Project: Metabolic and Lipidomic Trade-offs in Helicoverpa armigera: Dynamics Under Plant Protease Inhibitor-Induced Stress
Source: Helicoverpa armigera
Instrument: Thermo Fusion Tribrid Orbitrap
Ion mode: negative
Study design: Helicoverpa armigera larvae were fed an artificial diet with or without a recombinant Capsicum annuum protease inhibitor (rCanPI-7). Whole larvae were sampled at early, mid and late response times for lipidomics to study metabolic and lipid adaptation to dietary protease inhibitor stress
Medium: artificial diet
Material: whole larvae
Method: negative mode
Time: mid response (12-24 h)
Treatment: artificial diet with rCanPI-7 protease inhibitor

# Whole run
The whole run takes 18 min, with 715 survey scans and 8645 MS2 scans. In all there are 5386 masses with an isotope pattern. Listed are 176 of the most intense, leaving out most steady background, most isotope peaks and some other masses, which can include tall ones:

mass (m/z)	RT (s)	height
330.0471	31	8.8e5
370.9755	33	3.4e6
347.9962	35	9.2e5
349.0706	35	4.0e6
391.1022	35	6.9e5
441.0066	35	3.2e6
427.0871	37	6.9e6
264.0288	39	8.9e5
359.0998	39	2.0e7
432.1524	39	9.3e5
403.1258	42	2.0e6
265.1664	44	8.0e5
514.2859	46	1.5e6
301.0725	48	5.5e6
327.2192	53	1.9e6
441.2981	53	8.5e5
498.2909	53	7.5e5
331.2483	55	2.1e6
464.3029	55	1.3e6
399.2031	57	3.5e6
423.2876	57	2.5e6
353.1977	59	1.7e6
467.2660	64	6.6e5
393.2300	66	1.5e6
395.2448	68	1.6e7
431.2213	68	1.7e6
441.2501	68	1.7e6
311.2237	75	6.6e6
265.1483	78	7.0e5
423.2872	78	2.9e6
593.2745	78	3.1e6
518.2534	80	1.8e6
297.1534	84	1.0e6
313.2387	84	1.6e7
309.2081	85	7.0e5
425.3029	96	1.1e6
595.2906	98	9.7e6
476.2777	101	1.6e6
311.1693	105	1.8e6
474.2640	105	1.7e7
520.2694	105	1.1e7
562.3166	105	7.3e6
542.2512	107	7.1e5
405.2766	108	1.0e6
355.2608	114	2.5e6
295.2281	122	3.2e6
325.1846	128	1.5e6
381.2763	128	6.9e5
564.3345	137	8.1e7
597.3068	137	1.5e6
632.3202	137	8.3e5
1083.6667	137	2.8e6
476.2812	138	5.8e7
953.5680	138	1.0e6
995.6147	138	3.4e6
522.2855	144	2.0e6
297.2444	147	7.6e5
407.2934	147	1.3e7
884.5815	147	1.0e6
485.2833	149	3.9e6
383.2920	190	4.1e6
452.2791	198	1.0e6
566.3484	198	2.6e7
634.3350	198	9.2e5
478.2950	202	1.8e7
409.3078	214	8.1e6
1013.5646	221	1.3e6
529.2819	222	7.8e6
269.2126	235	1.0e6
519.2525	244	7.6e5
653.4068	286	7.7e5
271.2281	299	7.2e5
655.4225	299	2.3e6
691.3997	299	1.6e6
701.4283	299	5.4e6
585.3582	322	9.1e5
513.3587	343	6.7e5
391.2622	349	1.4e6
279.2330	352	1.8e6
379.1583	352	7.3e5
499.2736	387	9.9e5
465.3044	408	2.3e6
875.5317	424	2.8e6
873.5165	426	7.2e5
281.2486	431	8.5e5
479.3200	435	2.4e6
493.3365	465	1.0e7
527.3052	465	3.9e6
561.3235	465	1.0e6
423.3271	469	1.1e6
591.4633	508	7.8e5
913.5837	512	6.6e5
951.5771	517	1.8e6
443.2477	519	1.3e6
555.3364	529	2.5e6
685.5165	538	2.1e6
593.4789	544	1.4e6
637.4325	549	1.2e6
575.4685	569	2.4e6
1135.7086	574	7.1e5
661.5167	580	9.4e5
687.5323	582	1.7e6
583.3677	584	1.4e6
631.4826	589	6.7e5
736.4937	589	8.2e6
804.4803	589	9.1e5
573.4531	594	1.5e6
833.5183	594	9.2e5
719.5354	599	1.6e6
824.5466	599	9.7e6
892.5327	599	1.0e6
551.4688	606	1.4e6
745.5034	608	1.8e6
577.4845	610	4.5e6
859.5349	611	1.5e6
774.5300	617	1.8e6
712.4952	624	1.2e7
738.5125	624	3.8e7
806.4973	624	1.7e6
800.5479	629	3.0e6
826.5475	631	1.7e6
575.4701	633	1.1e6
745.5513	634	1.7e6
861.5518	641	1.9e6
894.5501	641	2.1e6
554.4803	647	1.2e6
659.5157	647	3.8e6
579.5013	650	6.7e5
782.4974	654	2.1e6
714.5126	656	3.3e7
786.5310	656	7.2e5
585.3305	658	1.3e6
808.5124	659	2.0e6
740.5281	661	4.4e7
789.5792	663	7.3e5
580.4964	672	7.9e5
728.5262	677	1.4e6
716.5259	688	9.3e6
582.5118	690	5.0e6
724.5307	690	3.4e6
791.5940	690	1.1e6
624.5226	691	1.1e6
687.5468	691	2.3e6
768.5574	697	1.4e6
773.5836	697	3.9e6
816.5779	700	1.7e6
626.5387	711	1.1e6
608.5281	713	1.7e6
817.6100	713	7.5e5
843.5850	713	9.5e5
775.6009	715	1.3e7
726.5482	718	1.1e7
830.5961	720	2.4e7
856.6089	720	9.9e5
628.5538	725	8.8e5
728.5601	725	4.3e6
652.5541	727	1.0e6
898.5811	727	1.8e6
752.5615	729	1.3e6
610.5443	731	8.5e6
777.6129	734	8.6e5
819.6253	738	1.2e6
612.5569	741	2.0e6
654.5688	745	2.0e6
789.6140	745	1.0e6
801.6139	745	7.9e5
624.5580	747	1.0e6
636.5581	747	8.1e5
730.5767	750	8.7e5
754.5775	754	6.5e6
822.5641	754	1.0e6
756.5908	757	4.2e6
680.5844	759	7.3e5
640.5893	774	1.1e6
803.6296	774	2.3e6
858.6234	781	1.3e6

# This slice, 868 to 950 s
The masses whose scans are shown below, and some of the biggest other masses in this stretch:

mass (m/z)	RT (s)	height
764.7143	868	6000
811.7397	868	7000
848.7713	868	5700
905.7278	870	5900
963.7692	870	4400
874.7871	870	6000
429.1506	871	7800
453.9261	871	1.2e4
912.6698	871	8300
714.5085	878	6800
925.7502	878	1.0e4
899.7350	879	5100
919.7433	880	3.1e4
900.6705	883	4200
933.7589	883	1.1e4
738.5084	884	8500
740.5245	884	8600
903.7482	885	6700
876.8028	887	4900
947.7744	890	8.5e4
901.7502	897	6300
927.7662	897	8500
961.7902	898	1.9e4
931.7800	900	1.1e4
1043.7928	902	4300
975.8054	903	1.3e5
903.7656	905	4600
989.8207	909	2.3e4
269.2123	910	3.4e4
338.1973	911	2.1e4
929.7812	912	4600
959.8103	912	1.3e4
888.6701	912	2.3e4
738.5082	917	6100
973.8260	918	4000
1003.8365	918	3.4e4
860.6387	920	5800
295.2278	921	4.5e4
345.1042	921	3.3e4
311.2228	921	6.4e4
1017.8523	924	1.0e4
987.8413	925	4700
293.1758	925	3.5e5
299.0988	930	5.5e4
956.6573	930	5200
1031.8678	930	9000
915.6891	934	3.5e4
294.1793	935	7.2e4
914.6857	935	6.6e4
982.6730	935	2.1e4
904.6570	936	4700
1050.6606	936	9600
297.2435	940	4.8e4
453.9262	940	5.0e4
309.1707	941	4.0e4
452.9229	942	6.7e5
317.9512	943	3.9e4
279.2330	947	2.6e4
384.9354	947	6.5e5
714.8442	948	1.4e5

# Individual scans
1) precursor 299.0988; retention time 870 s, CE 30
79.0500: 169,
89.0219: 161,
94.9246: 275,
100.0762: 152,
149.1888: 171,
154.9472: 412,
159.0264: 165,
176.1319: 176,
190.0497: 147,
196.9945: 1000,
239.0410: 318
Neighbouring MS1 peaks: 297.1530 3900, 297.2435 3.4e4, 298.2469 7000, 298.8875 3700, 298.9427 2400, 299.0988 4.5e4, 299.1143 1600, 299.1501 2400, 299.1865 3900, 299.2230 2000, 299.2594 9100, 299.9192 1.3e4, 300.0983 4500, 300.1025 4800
Formula candidates: C14H20ClN2OS- 0.45. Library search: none.

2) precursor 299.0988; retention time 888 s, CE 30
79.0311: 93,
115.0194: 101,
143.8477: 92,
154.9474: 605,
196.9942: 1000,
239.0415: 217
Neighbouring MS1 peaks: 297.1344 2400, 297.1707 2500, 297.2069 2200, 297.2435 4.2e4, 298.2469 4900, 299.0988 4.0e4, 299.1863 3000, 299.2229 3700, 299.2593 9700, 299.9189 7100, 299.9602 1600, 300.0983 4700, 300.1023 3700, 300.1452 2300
Formula candidates: C13H20N2O2PS- 0.18. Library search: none.

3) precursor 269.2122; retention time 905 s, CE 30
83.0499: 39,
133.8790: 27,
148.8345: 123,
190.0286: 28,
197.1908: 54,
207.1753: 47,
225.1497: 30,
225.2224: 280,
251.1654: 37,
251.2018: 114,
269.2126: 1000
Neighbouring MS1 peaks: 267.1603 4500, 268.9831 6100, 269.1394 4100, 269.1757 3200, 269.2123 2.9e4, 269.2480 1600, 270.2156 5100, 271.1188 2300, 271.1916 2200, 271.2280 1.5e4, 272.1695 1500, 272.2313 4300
Ion formula C16H29O3-; adduct and structure open. Class: Fatty Acyls.
Assigned peaks: 83.0499 C5H7O- loss of C11H22O2; 197.1908 C13H25O- loss of C3H4O2; 207.1753 C14H23O- loss of C2H6O2; 225.1497 C13H21O3- loss of C3H8; 225.2224 C15H29O- loss of CO2; 251.2018 C16H27O2- loss of H2O; 269.2126 C16H29O3- precursor

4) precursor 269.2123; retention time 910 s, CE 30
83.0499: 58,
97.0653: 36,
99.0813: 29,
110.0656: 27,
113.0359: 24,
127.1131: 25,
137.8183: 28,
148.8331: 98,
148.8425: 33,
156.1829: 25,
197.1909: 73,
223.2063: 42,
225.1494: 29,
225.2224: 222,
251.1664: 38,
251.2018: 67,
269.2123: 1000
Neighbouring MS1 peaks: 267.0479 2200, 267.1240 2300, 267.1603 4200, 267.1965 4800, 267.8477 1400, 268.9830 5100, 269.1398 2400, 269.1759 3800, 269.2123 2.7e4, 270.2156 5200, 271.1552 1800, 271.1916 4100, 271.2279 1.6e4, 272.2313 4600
Ion formula C16H29O3-; adduct and structure open. Class: Fatty Acyls.
Assigned peaks: 83.0499 C5H7O- loss of C11H22O2; 97.0653 C6H9O- loss of C10H20O2; 99.0813 C6H11O- loss of C10H18O2; 127.1131 C8H15O- loss of C8H14O2; 197.1909 C13H25O- loss of C3H4O2; 223.2063 C15H27O- loss of CH2O2; 225.1494 C13H21O3- loss of C3H8; 225.2224 C15H29O- loss of CO2; 251.2018 C16H27O2- loss of H2O; 269.2123 C16H29O3- precursor

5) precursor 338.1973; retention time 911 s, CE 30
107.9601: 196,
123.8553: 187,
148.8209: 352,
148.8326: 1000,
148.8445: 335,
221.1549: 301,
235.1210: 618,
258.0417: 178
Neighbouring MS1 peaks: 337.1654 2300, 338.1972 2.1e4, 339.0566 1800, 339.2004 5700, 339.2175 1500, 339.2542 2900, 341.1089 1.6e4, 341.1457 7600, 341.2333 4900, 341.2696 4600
Ion formula probably C18H28NO5-. This scan alone may not settle the call. Some main peaks are unassigned, so the spectrum may be mixed.

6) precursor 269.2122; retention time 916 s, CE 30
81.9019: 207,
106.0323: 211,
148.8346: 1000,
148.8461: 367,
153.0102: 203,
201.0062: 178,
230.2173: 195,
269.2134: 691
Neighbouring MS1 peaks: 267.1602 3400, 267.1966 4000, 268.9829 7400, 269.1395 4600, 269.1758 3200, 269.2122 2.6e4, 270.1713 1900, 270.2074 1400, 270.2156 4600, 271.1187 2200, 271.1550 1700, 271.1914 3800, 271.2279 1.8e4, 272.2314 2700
Reads as inorganic or metal-containing ion.

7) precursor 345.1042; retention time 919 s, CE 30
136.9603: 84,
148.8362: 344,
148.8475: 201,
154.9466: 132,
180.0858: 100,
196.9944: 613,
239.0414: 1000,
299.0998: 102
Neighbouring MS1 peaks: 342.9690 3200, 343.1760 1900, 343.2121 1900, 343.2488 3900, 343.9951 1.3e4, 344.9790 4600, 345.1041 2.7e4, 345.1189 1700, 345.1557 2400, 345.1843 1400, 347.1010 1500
Ion formula probably C11H21O12-. Another ion of the same compound would help confirm this.

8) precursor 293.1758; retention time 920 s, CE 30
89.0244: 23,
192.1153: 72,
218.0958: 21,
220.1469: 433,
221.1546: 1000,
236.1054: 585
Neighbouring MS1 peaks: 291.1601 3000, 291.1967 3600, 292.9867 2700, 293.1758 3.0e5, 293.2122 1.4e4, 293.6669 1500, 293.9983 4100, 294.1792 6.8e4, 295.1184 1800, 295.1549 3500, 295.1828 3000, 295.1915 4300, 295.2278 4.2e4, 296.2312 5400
Formula only (level 4): ion C17H25O4-; adduct uncertain.
Assigned peaks: 220.1469 C14H20O2-•; 221.1546 C14H21O2- loss of C3H4O2; 236.1054 C13H16O4-•

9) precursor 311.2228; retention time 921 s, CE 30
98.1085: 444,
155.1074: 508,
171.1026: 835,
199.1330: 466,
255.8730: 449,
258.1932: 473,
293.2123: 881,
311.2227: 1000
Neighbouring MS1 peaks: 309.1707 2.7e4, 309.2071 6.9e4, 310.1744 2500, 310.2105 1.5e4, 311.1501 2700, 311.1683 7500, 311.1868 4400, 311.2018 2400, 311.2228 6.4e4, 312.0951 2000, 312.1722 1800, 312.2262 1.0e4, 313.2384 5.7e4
Ion formula C18H31O4-; adduct and structure open.
Assigned peaks: 155.1074 C9H15O2- loss of C9H16O2; 171.1026 C9H15O3- loss of C9H16O; 199.1330 C11H19O3- loss of C7H12O; 293.2123 C18H29O3- loss of H2O; 311.2227 C18H31O4- precursor

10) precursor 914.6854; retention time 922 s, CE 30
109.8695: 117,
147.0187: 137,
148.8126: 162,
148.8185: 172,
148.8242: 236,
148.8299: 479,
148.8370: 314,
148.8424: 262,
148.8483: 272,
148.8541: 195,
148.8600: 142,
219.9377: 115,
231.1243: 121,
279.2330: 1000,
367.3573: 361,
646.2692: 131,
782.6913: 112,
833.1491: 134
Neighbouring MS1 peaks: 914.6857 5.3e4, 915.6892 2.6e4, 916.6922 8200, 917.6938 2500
Ion formula C51H97NO10P-; adduct and structure open. Some main peaks are unassigned, so the spectrum may be mixed.

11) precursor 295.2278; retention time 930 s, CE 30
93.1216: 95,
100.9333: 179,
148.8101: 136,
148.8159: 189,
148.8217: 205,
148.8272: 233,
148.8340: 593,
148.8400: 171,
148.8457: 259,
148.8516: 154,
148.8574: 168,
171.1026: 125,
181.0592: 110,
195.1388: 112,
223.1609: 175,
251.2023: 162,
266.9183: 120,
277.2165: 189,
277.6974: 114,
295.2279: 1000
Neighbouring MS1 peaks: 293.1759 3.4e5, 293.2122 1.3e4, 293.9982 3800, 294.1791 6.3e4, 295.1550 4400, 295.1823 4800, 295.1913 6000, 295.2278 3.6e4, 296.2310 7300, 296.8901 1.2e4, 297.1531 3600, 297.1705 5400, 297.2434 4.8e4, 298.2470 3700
Ion formula C18H31O3-; adduct and structure open. This scan alone may not settle the call. Some main peaks are unassigned, so the spectrum may be mixed.

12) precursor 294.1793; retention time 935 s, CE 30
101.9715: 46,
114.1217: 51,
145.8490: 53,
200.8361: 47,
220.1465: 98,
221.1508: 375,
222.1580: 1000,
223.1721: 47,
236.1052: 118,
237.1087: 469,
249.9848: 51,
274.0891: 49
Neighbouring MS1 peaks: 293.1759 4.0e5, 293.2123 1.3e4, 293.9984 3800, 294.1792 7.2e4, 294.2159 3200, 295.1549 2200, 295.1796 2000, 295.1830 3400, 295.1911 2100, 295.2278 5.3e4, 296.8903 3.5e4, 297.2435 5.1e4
Ion formula C17H25O4-; adduct and structure open. What was isolated is the M+1 isotope of that ion.

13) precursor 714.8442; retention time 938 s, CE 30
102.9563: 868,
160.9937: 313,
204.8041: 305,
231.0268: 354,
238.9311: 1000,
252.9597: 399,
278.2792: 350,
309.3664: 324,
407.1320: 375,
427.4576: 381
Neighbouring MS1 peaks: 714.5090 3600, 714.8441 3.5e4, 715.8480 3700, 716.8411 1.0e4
Likely salt cluster ion: C10H10O20ClNa10-. This scan alone may not settle the call.

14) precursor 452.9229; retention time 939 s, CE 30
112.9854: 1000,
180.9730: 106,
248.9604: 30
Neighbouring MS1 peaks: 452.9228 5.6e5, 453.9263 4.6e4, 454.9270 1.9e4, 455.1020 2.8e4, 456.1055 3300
Likely salt cluster ion: C7H7O14Na6-.

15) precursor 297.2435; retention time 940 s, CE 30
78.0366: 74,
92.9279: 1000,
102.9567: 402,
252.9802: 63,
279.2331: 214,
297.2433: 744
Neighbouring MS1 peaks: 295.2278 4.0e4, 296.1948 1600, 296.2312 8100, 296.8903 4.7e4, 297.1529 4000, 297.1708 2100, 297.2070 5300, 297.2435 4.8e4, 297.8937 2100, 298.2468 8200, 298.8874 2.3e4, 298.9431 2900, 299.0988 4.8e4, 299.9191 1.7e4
Reads as inorganic or metal-containing ion. The spectrum may be mixed.

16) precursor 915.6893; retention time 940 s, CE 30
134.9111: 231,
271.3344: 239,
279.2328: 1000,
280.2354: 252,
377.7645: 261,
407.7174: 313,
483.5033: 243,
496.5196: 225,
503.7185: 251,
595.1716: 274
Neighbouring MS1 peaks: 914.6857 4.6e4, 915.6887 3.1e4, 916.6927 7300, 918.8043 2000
Ion formula C51H97NO10P-; adduct and structure open. What was isolated is the M+1 isotope of that ion.

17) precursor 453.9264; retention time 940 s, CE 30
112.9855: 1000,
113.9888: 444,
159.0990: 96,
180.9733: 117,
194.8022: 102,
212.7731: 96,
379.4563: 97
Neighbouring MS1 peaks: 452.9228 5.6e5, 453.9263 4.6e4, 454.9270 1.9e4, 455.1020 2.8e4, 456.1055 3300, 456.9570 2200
Reads as inorganic or metal-containing ion.

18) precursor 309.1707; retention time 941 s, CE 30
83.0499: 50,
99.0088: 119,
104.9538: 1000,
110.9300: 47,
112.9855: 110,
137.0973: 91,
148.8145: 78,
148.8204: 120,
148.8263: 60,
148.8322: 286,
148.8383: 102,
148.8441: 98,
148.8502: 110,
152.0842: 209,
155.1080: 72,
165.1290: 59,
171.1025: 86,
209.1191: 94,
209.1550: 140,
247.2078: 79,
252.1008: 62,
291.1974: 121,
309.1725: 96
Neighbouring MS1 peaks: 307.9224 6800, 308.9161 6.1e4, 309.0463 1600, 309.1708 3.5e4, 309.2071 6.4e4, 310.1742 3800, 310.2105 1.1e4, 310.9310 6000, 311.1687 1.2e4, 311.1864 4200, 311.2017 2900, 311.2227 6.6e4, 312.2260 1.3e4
Ion formula probably C17H25O5-. The call may need more than this one scan. Some main peaks are unassigned, so the spectrum may be mixed. The spectrum may be mixed.

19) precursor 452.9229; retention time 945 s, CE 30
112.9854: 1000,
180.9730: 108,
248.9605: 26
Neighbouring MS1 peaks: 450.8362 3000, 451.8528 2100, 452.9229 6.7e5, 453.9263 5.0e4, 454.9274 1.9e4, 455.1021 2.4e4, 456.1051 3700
Likely salt cluster ion: C7H7O14Na6-.

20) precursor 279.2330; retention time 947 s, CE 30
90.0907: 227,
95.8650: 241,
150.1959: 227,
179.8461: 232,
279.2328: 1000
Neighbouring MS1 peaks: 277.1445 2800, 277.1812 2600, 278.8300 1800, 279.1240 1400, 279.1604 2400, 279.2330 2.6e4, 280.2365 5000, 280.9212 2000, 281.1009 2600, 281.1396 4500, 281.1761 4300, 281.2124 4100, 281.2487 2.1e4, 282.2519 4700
Ion formula probably C18H31O2-. Possibly formed in the source.

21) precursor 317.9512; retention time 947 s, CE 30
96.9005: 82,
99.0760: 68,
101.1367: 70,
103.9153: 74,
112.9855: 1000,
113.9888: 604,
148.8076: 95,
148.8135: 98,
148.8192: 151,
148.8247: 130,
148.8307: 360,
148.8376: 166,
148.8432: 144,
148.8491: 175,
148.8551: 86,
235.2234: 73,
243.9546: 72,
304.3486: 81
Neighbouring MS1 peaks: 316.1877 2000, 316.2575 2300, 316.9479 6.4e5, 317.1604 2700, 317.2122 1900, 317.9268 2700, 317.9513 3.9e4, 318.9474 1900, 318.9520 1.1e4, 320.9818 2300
Reads as inorganic or metal-containing ion.

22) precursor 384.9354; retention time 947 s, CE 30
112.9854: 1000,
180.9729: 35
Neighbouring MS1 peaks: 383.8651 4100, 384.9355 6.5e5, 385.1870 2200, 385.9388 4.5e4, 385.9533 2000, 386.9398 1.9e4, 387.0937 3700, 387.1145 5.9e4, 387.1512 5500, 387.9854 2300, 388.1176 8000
Likely salt cluster ion: C6O6F9Na2-.

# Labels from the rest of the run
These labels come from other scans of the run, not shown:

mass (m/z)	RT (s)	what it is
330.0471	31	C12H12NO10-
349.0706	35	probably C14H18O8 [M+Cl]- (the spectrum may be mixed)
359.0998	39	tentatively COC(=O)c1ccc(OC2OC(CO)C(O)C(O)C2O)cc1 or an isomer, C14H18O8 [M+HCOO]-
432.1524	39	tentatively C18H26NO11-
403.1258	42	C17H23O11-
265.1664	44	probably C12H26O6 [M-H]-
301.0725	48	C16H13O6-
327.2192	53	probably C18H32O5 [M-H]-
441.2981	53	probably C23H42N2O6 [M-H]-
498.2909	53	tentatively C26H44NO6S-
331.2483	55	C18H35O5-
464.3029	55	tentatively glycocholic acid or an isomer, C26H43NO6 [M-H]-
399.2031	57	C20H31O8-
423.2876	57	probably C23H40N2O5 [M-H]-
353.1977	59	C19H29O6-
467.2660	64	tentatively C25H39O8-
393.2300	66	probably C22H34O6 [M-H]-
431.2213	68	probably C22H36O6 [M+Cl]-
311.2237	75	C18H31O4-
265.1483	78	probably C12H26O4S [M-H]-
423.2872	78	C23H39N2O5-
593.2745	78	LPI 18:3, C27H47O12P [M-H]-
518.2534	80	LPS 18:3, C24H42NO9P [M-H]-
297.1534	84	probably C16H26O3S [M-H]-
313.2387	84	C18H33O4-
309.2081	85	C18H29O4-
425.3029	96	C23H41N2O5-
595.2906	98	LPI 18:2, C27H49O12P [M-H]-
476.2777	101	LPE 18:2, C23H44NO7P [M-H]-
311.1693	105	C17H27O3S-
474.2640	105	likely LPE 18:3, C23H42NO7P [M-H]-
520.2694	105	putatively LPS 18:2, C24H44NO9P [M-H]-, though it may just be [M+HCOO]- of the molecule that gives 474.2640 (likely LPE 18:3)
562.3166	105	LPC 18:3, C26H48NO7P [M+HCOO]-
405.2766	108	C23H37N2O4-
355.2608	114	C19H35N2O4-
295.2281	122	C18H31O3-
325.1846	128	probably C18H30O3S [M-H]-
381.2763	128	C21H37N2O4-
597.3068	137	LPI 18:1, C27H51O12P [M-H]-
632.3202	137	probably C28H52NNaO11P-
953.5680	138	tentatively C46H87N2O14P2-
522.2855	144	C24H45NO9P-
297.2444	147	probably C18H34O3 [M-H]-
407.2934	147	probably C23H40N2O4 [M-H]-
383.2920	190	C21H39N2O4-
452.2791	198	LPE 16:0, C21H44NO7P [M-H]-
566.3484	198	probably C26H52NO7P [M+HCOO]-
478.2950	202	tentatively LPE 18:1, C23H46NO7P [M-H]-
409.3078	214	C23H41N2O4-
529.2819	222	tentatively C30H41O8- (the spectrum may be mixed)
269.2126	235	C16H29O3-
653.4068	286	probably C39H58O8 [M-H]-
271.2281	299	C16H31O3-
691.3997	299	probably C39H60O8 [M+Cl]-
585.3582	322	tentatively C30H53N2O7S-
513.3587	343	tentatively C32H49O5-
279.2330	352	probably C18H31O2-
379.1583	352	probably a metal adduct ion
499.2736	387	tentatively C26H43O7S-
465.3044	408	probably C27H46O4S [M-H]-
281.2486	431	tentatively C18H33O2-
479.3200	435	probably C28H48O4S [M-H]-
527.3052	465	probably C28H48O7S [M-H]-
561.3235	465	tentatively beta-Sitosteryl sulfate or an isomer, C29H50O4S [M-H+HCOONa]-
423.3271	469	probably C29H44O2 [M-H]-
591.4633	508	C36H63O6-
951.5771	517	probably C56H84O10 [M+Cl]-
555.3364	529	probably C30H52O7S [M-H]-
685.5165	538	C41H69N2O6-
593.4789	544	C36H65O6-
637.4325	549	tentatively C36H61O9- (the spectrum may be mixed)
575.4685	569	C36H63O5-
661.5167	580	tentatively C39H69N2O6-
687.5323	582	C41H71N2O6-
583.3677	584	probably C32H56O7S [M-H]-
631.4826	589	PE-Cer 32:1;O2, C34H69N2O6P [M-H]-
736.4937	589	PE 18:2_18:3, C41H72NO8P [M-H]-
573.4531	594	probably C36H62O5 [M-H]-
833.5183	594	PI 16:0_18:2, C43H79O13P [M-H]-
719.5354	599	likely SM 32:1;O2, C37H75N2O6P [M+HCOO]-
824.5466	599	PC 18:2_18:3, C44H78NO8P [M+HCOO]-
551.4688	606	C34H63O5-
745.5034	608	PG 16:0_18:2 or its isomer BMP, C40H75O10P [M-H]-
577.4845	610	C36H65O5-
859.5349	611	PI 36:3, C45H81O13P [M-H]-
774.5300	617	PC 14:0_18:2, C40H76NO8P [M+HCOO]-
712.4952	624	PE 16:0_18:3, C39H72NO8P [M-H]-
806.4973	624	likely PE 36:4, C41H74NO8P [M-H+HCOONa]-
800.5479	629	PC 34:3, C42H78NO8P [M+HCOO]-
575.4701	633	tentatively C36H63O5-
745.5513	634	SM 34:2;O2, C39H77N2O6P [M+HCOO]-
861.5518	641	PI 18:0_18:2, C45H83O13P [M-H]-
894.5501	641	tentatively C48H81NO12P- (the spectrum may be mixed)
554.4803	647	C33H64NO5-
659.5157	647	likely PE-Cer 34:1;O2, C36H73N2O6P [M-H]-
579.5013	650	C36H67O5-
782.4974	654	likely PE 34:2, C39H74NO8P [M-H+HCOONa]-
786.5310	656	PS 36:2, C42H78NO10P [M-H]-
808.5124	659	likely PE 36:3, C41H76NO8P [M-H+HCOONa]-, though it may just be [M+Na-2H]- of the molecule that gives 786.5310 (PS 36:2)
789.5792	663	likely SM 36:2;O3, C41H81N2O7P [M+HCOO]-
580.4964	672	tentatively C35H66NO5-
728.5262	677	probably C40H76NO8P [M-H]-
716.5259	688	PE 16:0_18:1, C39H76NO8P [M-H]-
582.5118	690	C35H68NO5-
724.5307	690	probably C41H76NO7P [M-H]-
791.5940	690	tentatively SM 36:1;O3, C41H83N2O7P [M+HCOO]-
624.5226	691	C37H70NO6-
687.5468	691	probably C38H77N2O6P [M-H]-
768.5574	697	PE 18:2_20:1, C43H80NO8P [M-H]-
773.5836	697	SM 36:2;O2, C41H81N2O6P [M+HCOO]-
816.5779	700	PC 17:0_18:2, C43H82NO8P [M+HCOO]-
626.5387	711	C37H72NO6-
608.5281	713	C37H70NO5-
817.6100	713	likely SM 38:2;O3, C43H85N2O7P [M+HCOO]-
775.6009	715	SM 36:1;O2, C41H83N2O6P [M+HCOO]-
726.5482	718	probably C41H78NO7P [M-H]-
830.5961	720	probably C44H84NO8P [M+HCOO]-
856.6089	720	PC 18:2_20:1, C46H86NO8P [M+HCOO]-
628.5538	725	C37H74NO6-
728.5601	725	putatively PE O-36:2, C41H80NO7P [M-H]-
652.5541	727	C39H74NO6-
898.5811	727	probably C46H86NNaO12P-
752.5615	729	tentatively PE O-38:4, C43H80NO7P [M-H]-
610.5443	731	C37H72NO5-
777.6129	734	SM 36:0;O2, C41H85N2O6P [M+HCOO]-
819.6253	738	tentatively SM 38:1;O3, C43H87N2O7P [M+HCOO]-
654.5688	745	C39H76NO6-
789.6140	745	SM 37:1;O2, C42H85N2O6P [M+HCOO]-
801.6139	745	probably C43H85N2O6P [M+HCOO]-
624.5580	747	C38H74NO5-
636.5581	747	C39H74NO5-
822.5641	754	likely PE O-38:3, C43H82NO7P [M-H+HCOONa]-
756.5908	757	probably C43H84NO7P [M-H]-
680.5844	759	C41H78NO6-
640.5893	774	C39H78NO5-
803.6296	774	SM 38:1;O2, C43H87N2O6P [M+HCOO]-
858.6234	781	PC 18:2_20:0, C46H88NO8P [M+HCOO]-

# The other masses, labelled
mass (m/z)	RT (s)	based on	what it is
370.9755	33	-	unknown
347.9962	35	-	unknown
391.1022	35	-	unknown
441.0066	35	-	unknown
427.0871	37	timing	probably [M+HCOO+HCOONa]- of the molecule that gives 359.0998 (tentatively COC(=O)c1ccc(OC2OC(CO)C(O)C(O)C2O)cc1 or an isomer)
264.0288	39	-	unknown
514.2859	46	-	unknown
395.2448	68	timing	probably [M-H]- of the molecule that gives 431.2213 (C22H36O6)
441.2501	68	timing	probably [M+HCOO]- of the molecule that gives 431.2213 (C22H36O6)
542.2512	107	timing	probably [M-H+HCOONa]- of the molecule that gives 474.2640 (likely LPE 18:3)
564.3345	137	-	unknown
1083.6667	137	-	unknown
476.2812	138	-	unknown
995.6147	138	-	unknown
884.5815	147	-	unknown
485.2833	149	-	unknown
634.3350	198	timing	probably [M+HCOO+HCOONa]- of the molecule that gives 566.3484 (C26H52NO7P)
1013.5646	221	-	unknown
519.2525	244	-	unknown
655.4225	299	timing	probably [M-H]- of the molecule that gives 691.3997 (C39H60O8)
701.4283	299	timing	probably [M+HCOO]- of the molecule that gives 691.3997 (C39H60O8)
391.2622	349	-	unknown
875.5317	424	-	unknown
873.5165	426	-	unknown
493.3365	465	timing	probably [M-H]- of the molecule that gives 561.3235 (tentatively beta-Sitosteryl sulfate or an isomer)
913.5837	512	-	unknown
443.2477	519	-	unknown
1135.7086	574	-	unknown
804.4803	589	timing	probably [M-H+HCOONa]- of the molecule that gives 736.4937 (PE 18:2_18:3)
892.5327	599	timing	probably [M+HCOO+HCOONa]- of the molecule that gives 824.5466 (PC 18:2_18:3)
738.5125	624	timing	probably [M-H]- of the molecule that gives 806.4973 (likely PE 36:4)
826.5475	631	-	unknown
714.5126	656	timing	probably [M-H]- of the molecule that gives 782.4974 (likely PE 34:2)
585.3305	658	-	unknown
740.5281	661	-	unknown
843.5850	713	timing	probably [M+HCOO+HCOONa]- of the molecule that gives 775.6009 (SM 36:1;O2)
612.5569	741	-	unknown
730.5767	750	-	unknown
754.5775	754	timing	probably [M-H]- of the molecule that gives 822.5641 (likely PE O-38:3)
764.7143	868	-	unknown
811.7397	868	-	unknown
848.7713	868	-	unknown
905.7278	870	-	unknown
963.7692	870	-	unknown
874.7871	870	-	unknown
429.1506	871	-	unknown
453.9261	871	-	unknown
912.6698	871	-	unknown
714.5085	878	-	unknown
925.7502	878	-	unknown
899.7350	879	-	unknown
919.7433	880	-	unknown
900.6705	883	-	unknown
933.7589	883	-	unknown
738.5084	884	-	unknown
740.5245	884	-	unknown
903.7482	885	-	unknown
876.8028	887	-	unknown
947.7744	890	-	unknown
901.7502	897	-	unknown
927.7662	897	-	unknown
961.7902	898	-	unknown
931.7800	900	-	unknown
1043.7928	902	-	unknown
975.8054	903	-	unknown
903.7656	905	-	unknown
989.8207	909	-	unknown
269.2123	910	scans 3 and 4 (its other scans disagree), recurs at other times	C16H29O3- (perhaps background, or a peak's tail)
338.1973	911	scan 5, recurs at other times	tentatively C18H28NO5- (the spectrum may be mixed) (perhaps background, or a peak's tail)
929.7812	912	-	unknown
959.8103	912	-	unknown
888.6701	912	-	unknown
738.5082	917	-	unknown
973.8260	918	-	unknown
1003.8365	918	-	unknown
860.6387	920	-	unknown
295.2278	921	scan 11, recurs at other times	probably C18H31O3- (the spectrum may be mixed) (perhaps background, or a peak's tail)
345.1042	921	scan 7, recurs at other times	tentatively C11H21O12- (perhaps background, or a peak's tail)
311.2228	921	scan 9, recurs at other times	C18H31O4- (perhaps background, or a peak's tail)
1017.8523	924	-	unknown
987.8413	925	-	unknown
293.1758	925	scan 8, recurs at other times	C17H25O4- (perhaps background, or a peak's tail)
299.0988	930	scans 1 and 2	unknown
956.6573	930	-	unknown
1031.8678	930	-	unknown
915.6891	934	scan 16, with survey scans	probably an isotope peak of 914.6857
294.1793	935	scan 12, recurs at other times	perhaps an isotope peak of C17H25O4- (perhaps background, or a peak's tail)
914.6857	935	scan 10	probably C51H97NO10P- (the spectrum may be mixed), which with 904.6570 and 982.6730 fits [M+HCOO]- of C50H96NO8P
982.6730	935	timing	probably [M+HCOO+HCOONa]- of the molecule that gives 914.6857 (C50H96NO8P)
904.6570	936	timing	probably [M+Cl]- of the molecule that gives 914.6857 (C50H96NO8P)
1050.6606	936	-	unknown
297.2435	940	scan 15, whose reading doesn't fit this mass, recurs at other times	unknown (perhaps background, or a peak's tail)
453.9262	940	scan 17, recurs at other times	probably an inorganic or metal-containing ion (perhaps background, or a peak's tail)
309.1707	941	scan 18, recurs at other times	tentatively C17H25O5- (the spectrum may be mixed) (perhaps background, or a peak's tail)
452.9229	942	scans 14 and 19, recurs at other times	probably a salt cluster ion (perhaps background, or a peak's tail)
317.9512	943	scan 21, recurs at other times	probably an inorganic or metal-containing ion (perhaps background, or a peak's tail)
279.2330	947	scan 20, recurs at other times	tentatively C18H31O2- (perhaps background, or a peak's tail)
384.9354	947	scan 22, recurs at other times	probably a salt cluster ion (perhaps background, or a peak's tail)
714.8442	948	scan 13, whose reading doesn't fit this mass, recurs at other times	unknown (perhaps background, or a peak's tail)

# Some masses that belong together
- At 39 s, 2 masses probably come from one molecule, tentatively COC(=O)c1ccc(OC2OC(CO)C(O)C(O)C2O)cc1 or an isomer (C14H18O8): 359.0998 [M+HCOO]- and 427.0871 [M+HCOO+HCOONa]-.
- At 68 s, 3 masses probably come from one molecule, C22H36O6: 431.2213 [M+Cl]-, 395.2448 [M-H]- and 441.2501 [M+HCOO]-.
- At 105 s, 2 masses probably come from one molecule, likely LPE 18:3 (C23H42NO7P): 474.2640 [M-H]- and 542.2512 [M-H+HCOONa]-.
- At 198 s, 2 masses probably come from one molecule, C26H52NO7P: 566.3484 [M+HCOO]- and 634.3350 [M+HCOO+HCOONa]-.
- At 299 s, 3 masses probably come from one molecule, C39H60O8: 691.3997 [M+Cl]-, 655.4225 [M-H]- and 701.4283 [M+HCOO]-.
- At 465 s, 2 masses probably come from one molecule, tentatively beta-Sitosteryl sulfate or an isomer (C29H50O4S): 561.3235 [M-H+HCOONa]- and 493.3365 [M-H]-.
- At 589 s, 2 masses probably come from one molecule, PE 18:2_18:3 (C41H72NO8P): 736.4937 [M-H]- and 804.4803 [M-H+HCOONa]-.
- At 599 s, 2 masses probably come from one molecule, PC 18:2_18:3 (C44H78NO8P): 824.5466 [M+HCOO]- and 892.5327 [M+HCOO+HCOONa]-.
- At 624 s, 2 masses probably come from one molecule, likely PE 36:4 (C41H74NO8P): 806.4973 [M-H+HCOONa]- and 738.5125 [M-H]-.
- At 654 s, 2 masses probably come from one molecule, likely PE 34:2 (C39H74NO8P): 782.4974 [M-H+HCOONa]- and 714.5126 [M-H]-.
- At 715 s, 2 masses probably come from one molecule, SM 36:1;O2 (C41H83N2O6P): 775.6009 [M+HCOO]- and 843.5850 [M+HCOO+HCOONa]-.
- At 754 s, 2 masses probably come from one molecule, likely PE O-38:3 (C43H82NO7P): 822.5641 [M-H+HCOONa]- and 754.5775 [M-H]-.
- At 935 s, 3 masses probably come from one molecule, C50H96NO8P: 914.6857 [M+HCOO]-, 904.6570 [M+Cl]- and 982.6730 [M+HCOO+HCOONa]-.